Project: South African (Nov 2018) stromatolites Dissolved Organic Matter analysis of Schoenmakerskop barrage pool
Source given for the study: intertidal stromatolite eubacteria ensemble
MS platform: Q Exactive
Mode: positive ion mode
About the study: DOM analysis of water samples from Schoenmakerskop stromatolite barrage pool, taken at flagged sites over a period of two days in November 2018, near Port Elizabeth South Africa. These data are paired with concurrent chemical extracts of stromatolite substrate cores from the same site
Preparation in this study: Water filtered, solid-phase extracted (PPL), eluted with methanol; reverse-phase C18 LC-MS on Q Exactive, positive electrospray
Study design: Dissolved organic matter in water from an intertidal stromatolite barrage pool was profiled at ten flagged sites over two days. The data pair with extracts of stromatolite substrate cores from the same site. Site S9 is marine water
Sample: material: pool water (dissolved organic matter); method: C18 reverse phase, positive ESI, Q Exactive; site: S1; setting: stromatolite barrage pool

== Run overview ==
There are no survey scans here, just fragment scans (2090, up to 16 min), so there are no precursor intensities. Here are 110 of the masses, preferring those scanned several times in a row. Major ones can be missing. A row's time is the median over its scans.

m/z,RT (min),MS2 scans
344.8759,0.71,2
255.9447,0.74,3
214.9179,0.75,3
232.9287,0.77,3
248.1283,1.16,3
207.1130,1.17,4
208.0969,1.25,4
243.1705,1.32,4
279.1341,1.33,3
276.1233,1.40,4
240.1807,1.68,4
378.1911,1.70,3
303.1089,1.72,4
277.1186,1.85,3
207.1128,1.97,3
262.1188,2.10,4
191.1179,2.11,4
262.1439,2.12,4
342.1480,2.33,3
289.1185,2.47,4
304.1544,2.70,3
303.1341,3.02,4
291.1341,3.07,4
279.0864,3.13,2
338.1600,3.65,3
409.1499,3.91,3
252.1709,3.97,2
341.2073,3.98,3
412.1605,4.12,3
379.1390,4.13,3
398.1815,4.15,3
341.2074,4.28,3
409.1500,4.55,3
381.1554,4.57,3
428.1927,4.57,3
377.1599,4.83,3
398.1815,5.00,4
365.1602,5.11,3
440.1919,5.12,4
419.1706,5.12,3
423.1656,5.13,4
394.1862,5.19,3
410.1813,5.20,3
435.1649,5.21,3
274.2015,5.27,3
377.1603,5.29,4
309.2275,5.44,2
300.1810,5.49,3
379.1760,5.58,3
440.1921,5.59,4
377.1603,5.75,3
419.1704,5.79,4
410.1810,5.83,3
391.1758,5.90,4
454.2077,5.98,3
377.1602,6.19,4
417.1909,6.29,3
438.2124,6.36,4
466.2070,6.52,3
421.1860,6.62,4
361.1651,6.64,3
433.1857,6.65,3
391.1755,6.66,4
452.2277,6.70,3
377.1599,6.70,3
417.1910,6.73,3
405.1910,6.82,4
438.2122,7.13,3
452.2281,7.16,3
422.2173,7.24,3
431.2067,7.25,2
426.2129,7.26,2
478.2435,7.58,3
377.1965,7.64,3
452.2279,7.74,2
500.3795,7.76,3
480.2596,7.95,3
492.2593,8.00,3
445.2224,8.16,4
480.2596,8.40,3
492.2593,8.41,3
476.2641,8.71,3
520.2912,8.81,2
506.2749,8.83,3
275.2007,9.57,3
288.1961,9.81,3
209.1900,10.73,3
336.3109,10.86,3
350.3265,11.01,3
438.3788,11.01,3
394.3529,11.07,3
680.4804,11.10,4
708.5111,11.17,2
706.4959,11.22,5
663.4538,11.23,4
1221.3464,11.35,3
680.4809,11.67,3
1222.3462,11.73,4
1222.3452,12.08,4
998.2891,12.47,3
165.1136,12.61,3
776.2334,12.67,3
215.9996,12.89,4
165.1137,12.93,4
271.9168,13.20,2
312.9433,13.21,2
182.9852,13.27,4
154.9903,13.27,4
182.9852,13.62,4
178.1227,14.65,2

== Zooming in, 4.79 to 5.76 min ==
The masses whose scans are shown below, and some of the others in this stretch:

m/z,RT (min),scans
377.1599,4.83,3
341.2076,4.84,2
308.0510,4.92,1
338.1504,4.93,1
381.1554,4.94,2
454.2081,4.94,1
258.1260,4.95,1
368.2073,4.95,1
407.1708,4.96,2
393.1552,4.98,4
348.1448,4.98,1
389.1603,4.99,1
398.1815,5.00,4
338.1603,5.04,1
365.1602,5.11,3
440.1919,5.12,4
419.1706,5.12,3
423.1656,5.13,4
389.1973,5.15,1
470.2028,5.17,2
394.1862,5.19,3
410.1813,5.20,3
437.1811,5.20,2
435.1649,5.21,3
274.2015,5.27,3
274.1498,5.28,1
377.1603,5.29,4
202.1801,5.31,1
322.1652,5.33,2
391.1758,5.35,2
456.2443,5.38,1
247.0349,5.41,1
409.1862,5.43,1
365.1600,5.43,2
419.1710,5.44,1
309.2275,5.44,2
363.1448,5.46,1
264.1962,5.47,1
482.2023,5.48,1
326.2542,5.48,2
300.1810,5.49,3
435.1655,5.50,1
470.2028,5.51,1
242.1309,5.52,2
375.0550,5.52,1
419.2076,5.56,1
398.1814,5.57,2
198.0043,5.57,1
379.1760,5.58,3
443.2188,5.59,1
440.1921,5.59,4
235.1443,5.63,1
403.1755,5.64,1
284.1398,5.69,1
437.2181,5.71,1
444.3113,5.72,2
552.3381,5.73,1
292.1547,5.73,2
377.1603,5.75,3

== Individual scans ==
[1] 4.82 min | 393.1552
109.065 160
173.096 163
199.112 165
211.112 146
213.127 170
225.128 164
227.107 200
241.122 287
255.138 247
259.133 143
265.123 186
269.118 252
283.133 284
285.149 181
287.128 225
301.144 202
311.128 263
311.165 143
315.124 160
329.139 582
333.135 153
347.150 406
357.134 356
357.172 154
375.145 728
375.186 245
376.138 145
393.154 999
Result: Composition C20H25O8+; not identified further.
Assigned peaks: m/z 109.065 C7H9O+; m/z 173.096 C12H13O+; m/z 199.112 C14H15O+; m/z 211.112 C15H15O+; m/z 213.127 C15H17O+; m/z 225.128 C16H17O+; m/z 227.107 C15H15O2+; m/z 241.122 C16H17O2+; m/z 255.138 C17H19O2+; m/z 259.133 C16H19O3+; m/z 265.123 C18H17O2+; m/z 269.118 C17H17O3+; m/z 283.133 C18H19O3+; m/z 285.149 C18H21O3+; m/z 287.128 C17H19O4+; m/z 301.144 C18H21O4+ (C2H4O4 lost); m/z 311.128 C19H19O4+; m/z 315.124 C18H19O5+ (C2H6O3 lost); m/z 329.139 C19H21O5+ (CH2O2 + H2O lost); m/z 347.150 C19H23O6+ (CH2O2 lost); m/z 357.134 C20H21O6+ (2 H2O lost); m/z 375.145 C20H23O7+ (H2O lost); m/z 393.154 C20H25O8+ (precursor)

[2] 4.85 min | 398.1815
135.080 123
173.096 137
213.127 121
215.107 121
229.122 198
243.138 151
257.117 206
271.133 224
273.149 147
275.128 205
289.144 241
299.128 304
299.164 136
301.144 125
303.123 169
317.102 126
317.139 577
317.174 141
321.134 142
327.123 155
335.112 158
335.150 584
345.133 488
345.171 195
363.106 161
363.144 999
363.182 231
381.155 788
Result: Likely formula C19H24O8 ([M+NH4]+, ion C19H28NO8+).
Assigned peaks: m/z 135.080 C9H11O+; m/z 173.096 C12H13O+; m/z 213.127 C15H17O+; m/z 215.107 C14H15O2+; m/z 229.122 C15H17O2+; m/z 243.138 C16H19O2+; m/z 257.117 C16H17O3+; m/z 271.133 C17H19O3+; m/z 273.149 C17H21O3+; m/z 275.128 C16H19O4+; m/z 289.144 C17H21O4+; m/z 299.128 C18H19O4+; m/z 301.144 C18H21O4+; m/z 303.123 C17H19O5+; m/z 317.102 C17H17O6+; m/z 317.139 C18H21O5+; m/z 321.134 C17H21O6+ (C2H7NO2 lost); m/z 327.123 C19H19O5+; m/z 335.112 C17H19O7+; m/z 335.150 C18H23O6+ (CH5NO2 lost); m/z 345.133 C19H21O6+ (2 H2O + NH3 lost); m/z 363.144 C19H23O7+ (H2O + NH3 lost); m/z 381.155 C19H25O8+ (NH3 lost)

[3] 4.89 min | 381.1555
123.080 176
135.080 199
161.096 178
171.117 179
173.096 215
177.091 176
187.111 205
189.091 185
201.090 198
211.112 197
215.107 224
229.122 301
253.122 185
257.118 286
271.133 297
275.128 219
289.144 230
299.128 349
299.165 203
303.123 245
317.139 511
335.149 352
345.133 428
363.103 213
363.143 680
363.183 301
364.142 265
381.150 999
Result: Elutes with scan 2, and together they fit one molecule, C19H24O8, as [M+NH4]+ there and [M+H]+ here. Without that clue: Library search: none. Formula candidates: C19H25O8+ 0.88. The first would be C19H24O8 as [M+H]+. Under C19H25O8+: fragment formulas: 363.143 C19H23O7+, 345.133 C19H21O6+, 335.149 C18H23O6+, 317.139 C18H21O5+, 303.123 C17H19O5+, 299.128 C18H19O4+, 289.144 C17H21O4+, 275.128 C16H19O4+, 271.133 C17H19O3+, 257.118 C16H17O3+, 253.122 C17H17O2+, 229.122 C15H17O2+, 215.107 C14H15O2+, 211.112 C15H15O+, 201.090 C13H13O2+, 189.091 C12H13O2+, 187.111 C13H15O+, 177.091 C11H13O2+, 173.096 C12H13O+, 171.117 C13H15+, 161.096 C11H13O+, 135.080 C9H11O+, 123.080 C8H11O+. Precursor loses 2 H2O to 345.133, CH2O2 to 335.149, CH2O2 + H2O to 317.139.

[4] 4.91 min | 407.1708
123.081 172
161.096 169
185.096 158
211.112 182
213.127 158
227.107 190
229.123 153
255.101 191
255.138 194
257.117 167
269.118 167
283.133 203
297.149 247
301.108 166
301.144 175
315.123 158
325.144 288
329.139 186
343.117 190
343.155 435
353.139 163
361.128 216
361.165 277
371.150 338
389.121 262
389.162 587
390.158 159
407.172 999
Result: Likely formula C21H26O8 ([M+H]+, ion C21H27O8+). Likely class: Prenol lipids.
Assigned peaks: m/z 123.081 C8H11O+; m/z 161.096 C11H13O+; m/z 185.096 C13H13O+; m/z 211.112 C15H15O+; m/z 213.127 C15H17O+; m/z 227.107 C15H15O2+; m/z 229.123 C15H17O2+; m/z 255.101 C16H15O3+; m/z 255.138 C17H19O2+; m/z 257.117 C16H17O3+; m/z 269.118 C17H17O3+; m/z 283.133 C18H19O3+; m/z 297.149 C19H21O3+; m/z 301.108 C17H17O5+; m/z 301.144 C18H21O4+; m/z 315.123 C18H19O5+ (C3H8O3 lost); m/z 325.144 C20H21O4+; m/z 329.139 C19H21O5+ (C2H6O3 lost); m/z 343.117 C19H19O6+; m/z 343.155 C20H23O5+ (CH2O2 + H2O lost); m/z 353.139 C21H21O5+ (3 H2O lost); m/z 361.128 C19H21O7+ (C2H6O lost); m/z 361.165 C20H25O6+ (CH2O2 lost); m/z 371.150 C21H23O6+ (2 H2O lost); m/z 407.172 C21H27O8+ (precursor)

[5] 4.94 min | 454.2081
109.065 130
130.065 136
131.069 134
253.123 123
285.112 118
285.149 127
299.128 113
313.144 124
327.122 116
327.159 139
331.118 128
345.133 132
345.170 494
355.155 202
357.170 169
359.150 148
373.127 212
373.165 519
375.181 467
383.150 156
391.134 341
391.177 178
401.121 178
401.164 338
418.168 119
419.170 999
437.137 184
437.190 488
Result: Likely formula C22H28O9 ([M+NH4]+, ion C22H32NO9+).
Assigned peaks: m/z 109.065 C7H9O+; m/z 285.149 C18H21O3+; m/z 313.144 C19H21O4+; m/z 327.122 C19H19O5+; m/z 327.159 C20H23O4+; m/z 345.133 C19H21O6+; m/z 345.170 C20H25O5+; m/z 355.155 C21H23O5+; m/z 357.170 C21H25O5+; m/z 359.150 C20H23O6+; m/z 373.165 C21H25O6+; m/z 375.181 C21H27O6+ (CH5NO3 lost); m/z 383.150 C22H23O6+; m/z 419.170 C22H27O8+ (H2O + NH3 lost)

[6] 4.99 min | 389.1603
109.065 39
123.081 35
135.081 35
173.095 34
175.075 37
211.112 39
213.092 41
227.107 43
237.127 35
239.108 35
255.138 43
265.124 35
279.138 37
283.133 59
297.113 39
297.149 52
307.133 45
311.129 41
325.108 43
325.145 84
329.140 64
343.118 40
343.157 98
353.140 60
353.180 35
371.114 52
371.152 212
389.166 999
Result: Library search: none. Formula: undetermined. Precursor loses C2H6O to 343.118, CH2O2 + H2O to 325.145, C6H10O5 to 227.107. Small ions: 135.081 C9H11O+, 123.081 C8H11O+, 109.065 C7H9O+.

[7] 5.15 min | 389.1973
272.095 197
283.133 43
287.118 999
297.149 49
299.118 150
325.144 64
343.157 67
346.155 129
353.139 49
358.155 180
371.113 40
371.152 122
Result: Tentative composition C23H25N4O2+.
Assigned peaks: m/z 272.095 C18H12N2O+•; m/z 287.118 C19H15N2O+; m/z 299.118 C20H15N2O+ (C3H10N2O lost); m/z 325.144 C21H17N4+; m/z 346.155 C21H20N3O2+ (C2H5N lost); m/z 358.155 C22H20N3O2+ (CH5N lost)

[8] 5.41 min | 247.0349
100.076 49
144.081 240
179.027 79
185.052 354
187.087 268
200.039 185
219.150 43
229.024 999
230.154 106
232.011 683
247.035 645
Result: [M+H]+ of C9H8F2N2O2S, probably 6-(difluoromethoxy)-2-methylsulfinyl-1H-benzimidazole, CS(=O)c1nc2ccc(OC(F)F)cc2[nH]1.
Chance of each structure for C9H8F2N2O2S [M+H]+: 6-(difluoromethoxy)-2-methylsulfinyl-1H-benzimidazole, CS(=O)c1nc2ccc(OC(F)F)cc2[nH]1: 0.70; not listed: 0.30
Assigned peaks: m/z 179.027 C8H7N2OS+ (piece *c1ccc2nc(S(C)=O)[nH]c2c1); m/z 185.052 C8H7F2N2O+ (piece *c1nc2ccc(OC(F)F)cc2[nH]1); m/z 200.039 C8H6F2N2O2+•; m/z 229.024 C9H7F2N2OS+ (H2O lost); m/z 232.011 C8H6F2N2O2S+•; m/z 247.035 C9H9F2N2O2S+ (precursor)

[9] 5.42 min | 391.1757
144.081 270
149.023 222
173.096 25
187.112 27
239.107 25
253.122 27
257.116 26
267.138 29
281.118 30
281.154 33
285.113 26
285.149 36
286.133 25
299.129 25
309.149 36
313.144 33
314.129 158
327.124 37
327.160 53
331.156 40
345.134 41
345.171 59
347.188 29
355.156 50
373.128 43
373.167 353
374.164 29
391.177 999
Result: Tentative composition C21H27O7+.

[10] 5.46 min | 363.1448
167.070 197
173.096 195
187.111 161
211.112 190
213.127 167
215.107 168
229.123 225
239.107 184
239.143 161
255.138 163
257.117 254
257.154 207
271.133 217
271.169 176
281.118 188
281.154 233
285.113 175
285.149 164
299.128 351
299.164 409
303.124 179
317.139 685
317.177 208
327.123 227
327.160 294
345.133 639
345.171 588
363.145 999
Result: Likely formula C19H22O7 ([M+H]+, ion C19H23O7+).
Assigned peaks: m/z 167.070 C9H11O3+; m/z 173.096 C12H13O+; m/z 187.111 C13H15O+; m/z 211.112 C15H15O+; m/z 213.127 C15H17O+; m/z 215.107 C14H15O2+; m/z 229.123 C15H17O2+; m/z 239.107 C16H15O2+; m/z 239.143 C17H19O+; m/z 255.138 C17H19O2+; m/z 257.117 C16H17O3+; m/z 257.154 C17H21O2+; m/z 271.133 C17H19O3+ (C2H4O4 lost); m/z 281.118 C18H17O3+; m/z 285.113 C17H17O4+ (C2H6O3 lost); m/z 285.149 C18H21O3+ (CH2O4 lost); m/z 299.128 C18H19O4+ (CH2O2 + H2O lost); m/z 303.124 C17H19O5+ (C2H4O2 lost); m/z 317.139 C18H21O5+ (CH2O2 lost); m/z 327.123 C19H19O5+ (2 H2O lost); m/z 345.133 C19H21O6+ (H2O lost); m/z 363.145 C19H23O7+ (precursor)

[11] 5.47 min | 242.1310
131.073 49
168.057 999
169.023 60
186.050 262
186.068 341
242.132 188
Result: [M+H]+ of C13H20ClNO; best candidate, uncertain: threo-Dihydrobupropion, CC(NC(C)(C)C)C(O)c1cccc(Cl)c1.
Chance of each structure for C13H20ClNO [M+H]+: threo-Dihydrobupropion, CC(NC(C)(C)C)C(O)c1cccc(Cl)c1: 0.69; not listed: 0.31
Assigned peaks: m/z 168.057 C9H11ClN+ (C4H10O lost); m/z 186.068 C9H13ClNO+ (C4H8 lost); m/z 242.132 C13H21ClNO+ (precursor)

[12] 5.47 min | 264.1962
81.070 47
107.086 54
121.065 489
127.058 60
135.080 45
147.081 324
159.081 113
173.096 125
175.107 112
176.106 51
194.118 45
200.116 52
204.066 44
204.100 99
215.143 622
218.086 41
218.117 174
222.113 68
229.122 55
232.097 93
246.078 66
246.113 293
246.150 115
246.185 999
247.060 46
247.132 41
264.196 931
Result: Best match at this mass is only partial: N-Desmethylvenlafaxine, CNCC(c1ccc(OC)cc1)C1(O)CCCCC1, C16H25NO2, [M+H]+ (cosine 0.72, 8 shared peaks). Formula candidates: C16H26NO2+ 0.92. The first would be C16H25NO2 as [M+H]+. Under C16H26NO2+: fragments: 246.185 C16H24NO+, 215.143 C15H19O+, 194.118 C11H16NO2+, 176.106 C11H14NO+, 147.081 C10H11O+, 135.080 C9H11O+, 121.065 C8H9O+, 107.086 C8H11+, 81.070 C6H9+. Precursor loses H2O to 246.185.

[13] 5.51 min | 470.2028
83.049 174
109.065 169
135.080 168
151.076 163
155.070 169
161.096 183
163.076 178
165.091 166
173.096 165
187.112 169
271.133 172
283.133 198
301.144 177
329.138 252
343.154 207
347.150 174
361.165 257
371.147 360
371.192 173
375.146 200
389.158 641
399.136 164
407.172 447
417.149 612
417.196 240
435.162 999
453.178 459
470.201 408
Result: Likely formula C22H28O10 ([M+NH4]+, ion C22H32NO10+).
Assigned peaks: m/z 83.049 C5H7O+; m/z 109.065 C7H9O+; m/z 135.080 C9H11O+; m/z 151.076 C9H11O2+; m/z 155.070 C8H11O3+; m/z 161.096 C11H13O+; m/z 163.076 C10H11O2+; m/z 165.091 C10H13O2+; m/z 173.096 C12H13O+; m/z 187.112 C13H15O+; m/z 271.133 C17H19O3+; m/z 301.144 C18H21O4+; m/z 329.138 C19H21O5+; m/z 343.154 C20H23O5+; m/z 347.150 C19H23O6+; m/z 361.165 C20H25O6+; m/z 389.158 C21H25O7+; m/z 470.201 C22H32NO10+ (precursor)

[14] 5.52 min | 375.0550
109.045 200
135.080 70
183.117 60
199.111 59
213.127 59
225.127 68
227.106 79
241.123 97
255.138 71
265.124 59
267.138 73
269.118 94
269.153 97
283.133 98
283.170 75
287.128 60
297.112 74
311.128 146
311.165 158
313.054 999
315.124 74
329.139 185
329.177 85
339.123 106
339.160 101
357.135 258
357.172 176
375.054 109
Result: Tentative composition C18H13ClFN2O4+.
Assigned peaks: m/z 109.045 C7H6F+; m/z 313.054 C17H11ClFN2O+ (CH2O3 lost); m/z 375.054 C18H13ClFN2O4+ (precursor)

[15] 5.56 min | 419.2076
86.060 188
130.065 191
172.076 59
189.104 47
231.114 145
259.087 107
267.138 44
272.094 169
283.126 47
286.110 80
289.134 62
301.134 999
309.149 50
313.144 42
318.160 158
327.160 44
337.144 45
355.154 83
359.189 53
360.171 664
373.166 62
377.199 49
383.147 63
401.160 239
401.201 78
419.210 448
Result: Likely metal adduct ion.

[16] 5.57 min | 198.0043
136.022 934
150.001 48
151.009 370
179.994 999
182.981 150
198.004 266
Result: Likely formula C8H7NOS2 ([M+H]+, ion C8H8NOS2+). Likely class: Benzothiazoles.
Chance of each structure for C8H7NOS2 [M+H]+: 2-methylsulfinyl-1,3-benzothiazole, CS(=O)c1nc2ccccc2s1 (in silico): 0.21; not listed: 0.79
Assigned peaks: m/z 136.022 C7H6NS+ (CH2OS lost); m/z 150.001 C7H4NOS+ (CH4S lost); m/z 151.009 C7H5NOS+•; m/z 179.994 C8H6NS2+ (H2O lost); m/z 182.981 C7H5NOS2+•; m/z 198.004 C8H8NOS2+ (precursor)

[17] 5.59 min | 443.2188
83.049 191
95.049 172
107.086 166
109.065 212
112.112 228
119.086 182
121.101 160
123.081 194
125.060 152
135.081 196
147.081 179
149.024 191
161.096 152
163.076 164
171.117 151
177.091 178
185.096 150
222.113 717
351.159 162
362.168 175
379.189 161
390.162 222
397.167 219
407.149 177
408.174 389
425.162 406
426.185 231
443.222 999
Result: Possibly a dimer of the ion at 222.113. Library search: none. Formula: undetermined. Small ions: 171.117 C13H15+, 135.081 C9H11O+, 125.060 C7H9O2+, 123.081 C8H11O+, 121.101 C9H13+, 119.086 C9H11+, 112.112 C7H14N+, 109.065 C7H9O+, 107.086 C8H11+, 95.049 C6H7O+, 83.049 C5H7O+.

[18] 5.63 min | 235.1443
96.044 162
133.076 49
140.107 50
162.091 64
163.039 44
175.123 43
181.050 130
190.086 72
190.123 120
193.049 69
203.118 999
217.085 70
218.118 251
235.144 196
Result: Likely formula C13H18N2O2 ([M+H]+, ion C13H19N2O2+).
Chance of each structure for C13H18N2O2 [M+H]+: Fungerin, COC(=O)C=Cc1ncn(C)c1CC=C(C)C: 0.40; COCC12CCCN1C1Cc3conc3C1C2: 0.04; not listed: 0.56
Assigned peaks: m/z 96.044 C5H6NO+; m/z 133.076 C8H9N2+; m/z 140.107 C8H14NO+ (C5H5NO lost); m/z 162.091 C10H12NO+ (C3H7NO lost); m/z 175.123 C11H15N2+ (C2H4O2 lost); m/z 190.086 C11H12NO2+ (C2H7N lost); m/z 190.123 C12H16NO+ (CH3NO lost); m/z 203.118 C12H15N2O+ (CH4O lost); m/z 218.118 C13H16NO2+ (NH3 lost); m/z 235.144 C13H19N2O2+ (precursor)

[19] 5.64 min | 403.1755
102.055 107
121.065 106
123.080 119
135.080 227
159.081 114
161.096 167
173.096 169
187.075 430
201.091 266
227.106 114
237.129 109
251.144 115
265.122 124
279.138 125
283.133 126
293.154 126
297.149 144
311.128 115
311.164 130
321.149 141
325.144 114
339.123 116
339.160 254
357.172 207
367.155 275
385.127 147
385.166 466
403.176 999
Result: Likely formula C22H26O7 ([M+H]+, ion C22H27O7+).
Assigned peaks: m/z 121.065 C8H9O+; m/z 123.080 C8H11O+; m/z 135.080 C9H11O+; m/z 159.081 C11H11O+; m/z 161.096 C11H13O+; m/z 173.096 C12H13O+; m/z 187.075 C12H11O2+; m/z 201.091 C13H13O2+; m/z 227.106 C15H15O2+; m/z 251.144 C18H19O+; m/z 265.122 C18H17O2+; m/z 279.138 C19H19O2+; m/z 283.133 C18H19O3+; m/z 293.154 C20H21O2+; m/z 297.149 C19H21O3+; m/z 311.128 C19H19O4+ (C3H8O3 lost); m/z 311.164 C20H23O3+ (C2H4O4 lost); m/z 321.149 C21H21O3+; m/z 325.144 C20H21O4+ (C2H6O3 lost); m/z 339.123 C20H19O5+; m/z 339.160 C21H23O4+ (CH2O2 + H2O lost); m/z 367.155 C22H23O5+ (2 H2O lost); m/z 403.176 C22H27O7+ (precursor)

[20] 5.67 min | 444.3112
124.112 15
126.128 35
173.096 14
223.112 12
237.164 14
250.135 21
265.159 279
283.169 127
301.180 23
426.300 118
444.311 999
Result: Likely formula C27H41NO4 ([M+H]+, ion C27H42NO4+). Likely class: Steroids and steroid derivatives.
Assigned peaks: m/z 124.112 C8H14N+; m/z 126.128 C8H16N+; m/z 173.096 C12H13O+; m/z 223.112 C16H15O+; m/z 237.164 C18H21+; m/z 283.169 C19H23O2+; m/z 301.180 C19H25O3+; m/z 426.300 C27H40NO3+ (H2O lost); m/z 444.311 C27H42NO4+ (precursor)

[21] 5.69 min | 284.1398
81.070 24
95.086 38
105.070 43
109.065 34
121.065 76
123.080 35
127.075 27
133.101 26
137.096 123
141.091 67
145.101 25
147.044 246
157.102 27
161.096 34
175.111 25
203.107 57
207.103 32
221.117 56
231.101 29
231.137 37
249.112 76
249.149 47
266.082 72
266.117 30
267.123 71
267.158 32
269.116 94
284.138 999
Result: Tentative composition C16H18N3O2+.
Assigned peaks: m/z 81.070 C6H9+; m/z 95.086 C7H11+; m/z 105.070 C8H9+; m/z 109.065 C7H9O+; m/z 121.065 C8H9O+; m/z 123.080 C8H11O+; m/z 127.075 C7H11O2+; m/z 133.101 C10H13+; m/z 137.096 C9H13O+; m/z 141.091 C8H13O2+; m/z 145.101 C11H13+; m/z 147.044 C9H7O2+; m/z 157.102 C12H13+; m/z 161.096 C11H13O+; m/z 175.111 C12H15O+; m/z 203.107 C13H15O2+ (C3H3N3 lost); m/z 231.137 C13H17N3O+•; m/z 269.116 C15H15N3O2+•; m/z 284.138 C16H18N3O2+ (precursor)

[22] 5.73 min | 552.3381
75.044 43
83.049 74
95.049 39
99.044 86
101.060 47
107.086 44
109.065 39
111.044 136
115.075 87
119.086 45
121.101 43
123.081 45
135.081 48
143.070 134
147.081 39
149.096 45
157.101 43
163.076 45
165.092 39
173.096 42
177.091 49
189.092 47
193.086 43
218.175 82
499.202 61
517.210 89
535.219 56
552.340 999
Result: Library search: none. Formula: undetermined. Small ions: 157.101 C12H13+, 149.096 C10H13O+, 143.070 C7H11O3+, 135.081 C9H11O+, 123.081 C8H11O+, 121.101 C9H13+, 119.086 C9H11+, 115.075 C6H11O2+, 111.044 C6H7O2+, 109.065 C7H9O+, 107.086 C8H11+, 101.060 C5H9O2+, 99.044 C5H7O2+, 95.049 C6H7O+, 83.049 C5H7O+, 75.044 C3H7O2+.

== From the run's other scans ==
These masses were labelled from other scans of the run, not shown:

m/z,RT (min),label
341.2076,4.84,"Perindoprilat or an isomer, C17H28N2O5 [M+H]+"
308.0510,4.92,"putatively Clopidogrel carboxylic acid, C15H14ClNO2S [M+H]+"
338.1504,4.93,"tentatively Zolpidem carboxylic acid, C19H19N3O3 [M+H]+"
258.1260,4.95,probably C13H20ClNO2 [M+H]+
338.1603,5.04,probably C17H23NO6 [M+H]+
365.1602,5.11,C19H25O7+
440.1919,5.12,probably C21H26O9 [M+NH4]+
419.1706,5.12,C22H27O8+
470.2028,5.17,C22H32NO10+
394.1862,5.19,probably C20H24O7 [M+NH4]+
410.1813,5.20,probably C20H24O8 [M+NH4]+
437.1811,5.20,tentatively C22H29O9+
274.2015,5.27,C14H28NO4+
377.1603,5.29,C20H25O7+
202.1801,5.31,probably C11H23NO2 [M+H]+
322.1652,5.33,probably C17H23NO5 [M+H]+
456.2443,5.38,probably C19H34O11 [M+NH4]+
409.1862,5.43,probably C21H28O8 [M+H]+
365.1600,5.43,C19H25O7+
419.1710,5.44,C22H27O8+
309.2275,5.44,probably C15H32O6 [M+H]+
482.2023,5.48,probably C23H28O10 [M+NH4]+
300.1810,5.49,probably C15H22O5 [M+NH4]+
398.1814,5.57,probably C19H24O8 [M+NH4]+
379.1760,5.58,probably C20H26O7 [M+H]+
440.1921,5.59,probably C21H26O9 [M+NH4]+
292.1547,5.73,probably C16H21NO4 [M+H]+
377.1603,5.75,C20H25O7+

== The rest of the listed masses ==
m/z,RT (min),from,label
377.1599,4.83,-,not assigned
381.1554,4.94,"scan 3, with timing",probably [M+H]+ of the molecule that gives 398.1815 (C19H24O8)
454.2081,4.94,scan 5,probably C22H28O9 [M+NH4]+
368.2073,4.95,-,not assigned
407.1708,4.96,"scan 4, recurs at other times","probably C21H26O8 [M+H]+ (perhaps background, or a peak's tail)"
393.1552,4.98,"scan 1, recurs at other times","C20H25O8+ (perhaps background, or a peak's tail)"
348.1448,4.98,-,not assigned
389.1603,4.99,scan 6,not assigned
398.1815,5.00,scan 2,probably C19H24O8 [M+NH4]+
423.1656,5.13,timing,probably [M+H]+ of the molecule that gives 440.1919 (C21H26O9)
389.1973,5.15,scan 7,tentatively C23H25N4O2+
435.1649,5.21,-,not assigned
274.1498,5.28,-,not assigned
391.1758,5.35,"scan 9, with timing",probably [M+H-H2O]+ of the molecule that gives 409.1862 (C21H28O8)
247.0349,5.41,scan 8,"likely 6-(difluoromethoxy)-2-methylsulfinyl-1H-benzimidazole, C9H8F2N2O2S [M+H]+"
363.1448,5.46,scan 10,probably C19H22O7 [M+H]+
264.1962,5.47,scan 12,not assigned
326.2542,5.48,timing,probably [M+NH4]+ of the molecule that gives 309.2275 (C15H32O6)
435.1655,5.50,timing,probably [M+H-H2O]+ of the molecule that gives 470.2028 (C22H28O10)
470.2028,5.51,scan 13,probably C22H28O10 [M+NH4]+
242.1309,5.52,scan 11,"tentatively threo-Dihydrobupropion, C13H20ClNO [M+H]+"
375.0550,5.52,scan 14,tentatively C18H13ClFN2O4+
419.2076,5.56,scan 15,probably a metal adduct ion
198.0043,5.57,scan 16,probably C8H7NOS2 [M+H]+
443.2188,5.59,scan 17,not assigned
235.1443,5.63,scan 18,probably C13H18N2O2 [M+H]+
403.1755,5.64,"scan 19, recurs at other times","probably C22H26O7 [M+H]+ (perhaps background, or a peak's tail)"
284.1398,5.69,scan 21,tentatively C16H18N3O2+
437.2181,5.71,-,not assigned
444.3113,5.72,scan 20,probably C27H41NO4 [M+H]+
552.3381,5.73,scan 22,not assigned

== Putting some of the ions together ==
- At 5.00 min, 2 masses probably come from one molecule, C19H24O8: 398.1815 [M+NH4]+ and 381.1554 [M+H]+.
- At 5.12 min, 2 masses probably come from one molecule, C21H26O9: 440.1919 [M+NH4]+ and 423.1656 [M+H]+.
- At 5.43 min, 2 masses probably come from one molecule, C21H28O8: 409.1862 [M+H]+ and 391.1758 [M+H-H2O]+.
- At 5.44 min, 2 masses probably come from one molecule, C15H32O6: 309.2275 [M+H]+ and 326.2542 [M+NH4]+.
- At 5.51 min, 2 masses probably come from one molecule, C22H28O10: 470.2028 [M+NH4]+ and 435.1655 [M+H-H2O]+.